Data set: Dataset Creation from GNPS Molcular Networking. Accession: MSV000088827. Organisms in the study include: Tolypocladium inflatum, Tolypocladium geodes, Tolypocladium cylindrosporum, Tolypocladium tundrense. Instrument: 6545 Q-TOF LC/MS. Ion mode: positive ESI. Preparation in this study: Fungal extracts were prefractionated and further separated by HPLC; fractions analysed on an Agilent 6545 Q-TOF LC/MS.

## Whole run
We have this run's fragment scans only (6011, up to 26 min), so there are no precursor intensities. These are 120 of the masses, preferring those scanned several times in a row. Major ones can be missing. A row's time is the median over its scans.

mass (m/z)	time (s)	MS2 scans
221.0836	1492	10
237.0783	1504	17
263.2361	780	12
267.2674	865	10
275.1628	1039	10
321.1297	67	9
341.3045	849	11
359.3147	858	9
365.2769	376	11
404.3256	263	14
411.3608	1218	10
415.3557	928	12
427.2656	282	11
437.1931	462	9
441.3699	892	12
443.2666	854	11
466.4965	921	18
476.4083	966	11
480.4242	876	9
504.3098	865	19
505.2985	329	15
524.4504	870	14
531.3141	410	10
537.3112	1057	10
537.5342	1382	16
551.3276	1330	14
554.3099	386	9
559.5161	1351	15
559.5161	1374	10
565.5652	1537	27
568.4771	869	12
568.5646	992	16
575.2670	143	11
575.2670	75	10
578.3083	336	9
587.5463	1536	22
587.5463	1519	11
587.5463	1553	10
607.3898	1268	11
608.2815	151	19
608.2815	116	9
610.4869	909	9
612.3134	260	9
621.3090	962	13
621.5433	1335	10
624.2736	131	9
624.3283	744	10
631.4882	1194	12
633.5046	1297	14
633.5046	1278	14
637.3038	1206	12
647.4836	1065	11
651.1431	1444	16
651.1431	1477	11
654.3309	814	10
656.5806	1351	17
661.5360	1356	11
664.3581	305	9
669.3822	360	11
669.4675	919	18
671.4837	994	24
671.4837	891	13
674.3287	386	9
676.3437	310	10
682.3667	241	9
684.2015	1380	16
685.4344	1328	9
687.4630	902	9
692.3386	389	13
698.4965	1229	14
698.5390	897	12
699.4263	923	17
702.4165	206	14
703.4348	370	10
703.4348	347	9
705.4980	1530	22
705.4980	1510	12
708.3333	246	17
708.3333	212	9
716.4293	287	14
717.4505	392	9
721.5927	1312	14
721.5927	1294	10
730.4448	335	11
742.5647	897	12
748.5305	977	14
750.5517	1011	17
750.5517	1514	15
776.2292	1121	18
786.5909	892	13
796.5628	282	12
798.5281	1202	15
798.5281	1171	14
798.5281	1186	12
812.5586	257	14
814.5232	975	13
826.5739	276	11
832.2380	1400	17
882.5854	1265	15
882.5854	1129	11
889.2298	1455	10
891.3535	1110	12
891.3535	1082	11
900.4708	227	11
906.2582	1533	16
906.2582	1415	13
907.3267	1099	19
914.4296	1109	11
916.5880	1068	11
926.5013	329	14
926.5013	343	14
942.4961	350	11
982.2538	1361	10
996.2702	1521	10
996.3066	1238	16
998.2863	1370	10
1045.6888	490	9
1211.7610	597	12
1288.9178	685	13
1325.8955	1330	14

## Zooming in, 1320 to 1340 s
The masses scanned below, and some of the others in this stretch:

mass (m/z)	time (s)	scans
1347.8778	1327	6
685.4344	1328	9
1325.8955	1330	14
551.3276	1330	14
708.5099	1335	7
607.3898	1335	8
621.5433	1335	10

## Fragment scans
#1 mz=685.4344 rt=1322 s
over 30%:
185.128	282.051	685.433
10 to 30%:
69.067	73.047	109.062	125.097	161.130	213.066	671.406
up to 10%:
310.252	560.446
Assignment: The ion is C42H63NaO4P+. Another ion of the same compound would help confirm this. Some main peaks are unassigned, so the spectrum may be mixed.

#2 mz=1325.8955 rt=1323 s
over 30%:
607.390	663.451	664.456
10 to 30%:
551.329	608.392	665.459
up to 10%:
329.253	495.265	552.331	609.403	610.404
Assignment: The ion is C84H127O8P2+. Another ion of the same compound would help confirm this. Some main peaks are unassigned, so the spectrum may be mixed.

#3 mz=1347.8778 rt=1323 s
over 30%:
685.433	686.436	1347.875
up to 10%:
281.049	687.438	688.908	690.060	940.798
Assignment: The ion is C84H126NaO8P2+. Another ion of the same compound would help confirm this. Some main peaks are unassigned, so the spectrum may be mixed.

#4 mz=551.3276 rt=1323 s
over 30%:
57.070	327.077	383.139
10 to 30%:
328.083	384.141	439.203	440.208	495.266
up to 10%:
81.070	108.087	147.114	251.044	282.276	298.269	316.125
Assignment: The ion is C34H48O4P+.
Fragment ions:
- 495.266: C30H40O4P+ (loss of C4H8)
- 440.208: C26H33O4P+•
- 439.203: C26H32O4P+
- 383.139: C22H24O4P+
- 327.077: C18H16O4P+
- 57.070: C4H9+

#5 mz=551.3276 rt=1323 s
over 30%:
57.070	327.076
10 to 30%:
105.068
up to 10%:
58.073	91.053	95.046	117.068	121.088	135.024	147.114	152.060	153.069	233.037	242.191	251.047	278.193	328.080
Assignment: Ion C34H48O4P+, likely [M+H]+ of C34H47O4P; structure open.
Chance of each structure for C34H47O4P [M+H]+:
- 11% bis(2,4-ditert-butylphenyl) phenyl phosphate, CC(C)(C)c1ccc(OP(=O)(Oc2ccccc2)Oc2ccc(C(C)(C)C)cc2C(C)(C)C)c(C(C)(C)C)c1
- 89% not listed
Fragment ions:
- 327.076: C18H16O4P+
- 251.047: C12H12O4P+
- 91.053: C7H7+
- 57.070: C4H9+

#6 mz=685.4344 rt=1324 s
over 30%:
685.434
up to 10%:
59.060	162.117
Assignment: The ion is C42H63NaO4P+. Another ion of the same compound would help confirm this.

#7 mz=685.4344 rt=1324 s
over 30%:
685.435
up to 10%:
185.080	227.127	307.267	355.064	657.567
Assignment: The ion is C42H63NaO4P+. Another ion of the same compound would help confirm this.

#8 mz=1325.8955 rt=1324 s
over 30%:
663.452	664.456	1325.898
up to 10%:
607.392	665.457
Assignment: The ion is C84H127O8P2+. Another ion of the same compound would help confirm this. Some main peaks are unassigned, so the spectrum may be mixed.

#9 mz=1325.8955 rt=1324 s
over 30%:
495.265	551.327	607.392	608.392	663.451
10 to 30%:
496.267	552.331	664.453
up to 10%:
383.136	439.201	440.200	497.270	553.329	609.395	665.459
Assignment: The ion is C84H127O8P2+. Another ion of the same compound would help confirm this. Some main peaks are unassigned, so the spectrum may be mixed.

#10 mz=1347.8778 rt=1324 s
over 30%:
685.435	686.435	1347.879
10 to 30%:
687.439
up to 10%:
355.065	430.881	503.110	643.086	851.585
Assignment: The ion is C84H126NaO8P2+. Another ion of the same compound would help confirm this. Some main peaks are unassigned, so the spectrum may be mixed.

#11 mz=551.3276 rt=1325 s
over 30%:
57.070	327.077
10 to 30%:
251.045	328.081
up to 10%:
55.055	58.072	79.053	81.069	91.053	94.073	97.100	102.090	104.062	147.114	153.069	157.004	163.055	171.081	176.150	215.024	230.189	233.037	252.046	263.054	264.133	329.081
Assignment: Ion C34H48O4P+, likely [M+H]+ of C34H47O4P; structure open.
Chance of each structure for C34H47O4P [M+H]+:
- 11% bis(2,4-ditert-butylphenyl) phenyl phosphate, CC(C)(C)c1ccc(OP(=O)(Oc2ccccc2)Oc2ccc(C(C)(C)C)cc2C(C)(C)C)c(C(C)(C)C)c1
- 89% not listed
Fragment ions:
- 327.077: C18H16O4P+
- 171.081: C12H11O+
- 153.069: C12H9+
- 91.053: C7H7+
- 57.070: C4H9+
- 55.055: C4H7+

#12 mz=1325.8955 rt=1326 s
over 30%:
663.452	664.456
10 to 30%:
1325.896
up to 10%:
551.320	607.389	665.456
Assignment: The ion is C84H127O8P2+. Another ion of the same compound would help confirm this. Some main peaks are unassigned, so the spectrum may be mixed.

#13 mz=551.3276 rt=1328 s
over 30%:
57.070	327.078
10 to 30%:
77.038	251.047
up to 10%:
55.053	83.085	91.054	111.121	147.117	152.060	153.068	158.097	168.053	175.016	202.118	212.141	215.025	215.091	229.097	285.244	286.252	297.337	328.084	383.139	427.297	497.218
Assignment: Ion C34H48O4P+, likely [M+H]+ of C34H47O4P; structure open.
Chance of each structure for C34H47O4P [M+H]+:
- 11% bis(2,4-ditert-butylphenyl) phenyl phosphate, CC(C)(C)c1ccc(OP(=O)(Oc2ccccc2)Oc2ccc(C(C)(C)C)cc2C(C)(C)C)c(C(C)(C)C)c1
- 89% not listed
Fragment ions:
- 327.078: C18H16O4P+
- 251.047: C12H12O4P+
- 153.068: C5H14O3P+
- 147.117: C11H15+
- 77.038: C6H5+
- 57.070: C4H9+
- 55.053: C4H7+

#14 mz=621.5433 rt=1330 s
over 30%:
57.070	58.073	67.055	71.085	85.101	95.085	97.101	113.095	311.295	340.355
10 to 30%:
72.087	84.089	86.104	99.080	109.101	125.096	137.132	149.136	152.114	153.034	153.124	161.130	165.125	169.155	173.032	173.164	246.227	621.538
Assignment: The ion is C39H73O5+.
Fragment ions:
- 621.538: C39H73O5+ precursor
- 311.295: C20H39O2+
- 137.132: C10H17+
- 125.096: C8H13O+
- 109.101: C8H13+
- 99.080: C6H11O+
- 97.101: C7H13+
- 95.085: C7H11+
- 85.101: C6H13+
- 71.085: C5H11+
- 67.055: C5H7+
- 57.070: C4H9+

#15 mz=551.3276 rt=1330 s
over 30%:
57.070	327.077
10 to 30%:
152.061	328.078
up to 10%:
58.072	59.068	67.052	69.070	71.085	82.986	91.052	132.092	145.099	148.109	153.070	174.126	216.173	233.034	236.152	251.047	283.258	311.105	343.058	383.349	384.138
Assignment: Ion C34H48O4P+, likely [M+H]+ of C34H47O4P; structure open.
Chance of each structure for C34H47O4P [M+H]+:
- 11% bis(2,4-ditert-butylphenyl) phenyl phosphate, CC(C)(C)c1ccc(OP(=O)(Oc2ccccc2)Oc2ccc(C(C)(C)C)cc2C(C)(C)C)c(C(C)(C)C)c1
- 89% not listed
Fragment ions:
- 327.077: C18H16O4P+
- 153.070: C12H9+
- 71.085: C5H11+
- 57.070: C4H9+

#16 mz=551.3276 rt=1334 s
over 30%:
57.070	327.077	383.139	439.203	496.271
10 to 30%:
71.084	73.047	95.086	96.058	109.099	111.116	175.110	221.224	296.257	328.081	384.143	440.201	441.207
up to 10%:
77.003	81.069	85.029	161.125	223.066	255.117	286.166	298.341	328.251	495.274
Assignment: Best ion formula, uncertain: C34H48O4P+.
Fragment ions:
- 496.271: C30H41O4P+•
- 439.203: C26H32O4P+
- 383.139: C22H24O4P+
- 327.077: C18H16O4P+
- 255.117: C20H15+
- 111.116: C8H15+
- 95.086: C7H11+
- 81.069: C6H9+
- 71.084: C5H11+
- 57.070: C4H9+

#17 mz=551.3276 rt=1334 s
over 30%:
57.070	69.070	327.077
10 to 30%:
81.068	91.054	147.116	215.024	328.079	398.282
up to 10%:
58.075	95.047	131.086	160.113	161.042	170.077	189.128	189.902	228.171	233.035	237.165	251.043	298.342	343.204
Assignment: Ion C34H48O4P+, likely [M+H]+ of C34H47O4P; structure open.
Chance of each structure for C34H47O4P [M+H]+:
- 11% bis(2,4-ditert-butylphenyl) phenyl phosphate, CC(C)(C)c1ccc(OP(=O)(Oc2ccccc2)Oc2ccc(C(C)(C)C)cc2C(C)(C)C)c(C(C)(C)C)c1
- 89% not listed
Fragment ions:
- 327.077: C18H16O4P+
- 233.035: C12H10O3P+
- 189.128: C13H17O+
- 147.116: C11H15+
- 91.054: C7H7+
- 69.070: C5H9+
- 57.070: C4H9+

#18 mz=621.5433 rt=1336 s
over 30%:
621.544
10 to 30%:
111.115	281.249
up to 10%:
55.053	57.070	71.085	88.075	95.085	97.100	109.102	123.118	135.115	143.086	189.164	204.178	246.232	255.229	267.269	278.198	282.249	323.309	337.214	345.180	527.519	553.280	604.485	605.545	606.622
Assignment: Best ion formula, uncertain: C39H73O5+.

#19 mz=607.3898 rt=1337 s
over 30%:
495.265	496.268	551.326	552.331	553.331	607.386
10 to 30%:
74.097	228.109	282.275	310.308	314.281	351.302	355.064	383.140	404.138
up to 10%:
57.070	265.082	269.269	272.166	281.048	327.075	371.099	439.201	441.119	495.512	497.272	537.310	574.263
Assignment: Mass differences fit C4H8 to 551.326. Small ions: 74.097 C4H12N+.

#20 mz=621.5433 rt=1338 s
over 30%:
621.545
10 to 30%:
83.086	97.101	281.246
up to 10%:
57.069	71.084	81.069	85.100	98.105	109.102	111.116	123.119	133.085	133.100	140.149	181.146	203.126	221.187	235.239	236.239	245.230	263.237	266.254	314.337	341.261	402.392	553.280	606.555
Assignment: The ion is C39H73O5+.
Fragment ions:
- 621.545: C39H73O5+ precursor
- 281.246: C18H33O2+
- 263.237: C18H31O+
- 203.126: C10H19O4+
- 133.100: C10H13+
- 109.102: C8H13+
- 97.101: C7H13+
- 83.086: C6H11+
- 81.069: C6H9+
- 57.069: C4H9+

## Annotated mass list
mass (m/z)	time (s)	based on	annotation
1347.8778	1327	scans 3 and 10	probably C84H126NaO8P2+ (the spectrum may be mixed)
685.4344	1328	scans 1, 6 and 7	probably C42H63NaO4P+ (the spectrum may be mixed)
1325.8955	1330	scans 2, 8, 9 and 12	probably C84H127O8P2+ (the spectrum may be mixed)
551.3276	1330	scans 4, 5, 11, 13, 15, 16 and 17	probably C34H47O4P [M+H]+
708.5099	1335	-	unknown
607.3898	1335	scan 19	unknown
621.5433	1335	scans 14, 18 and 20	C39H73O5+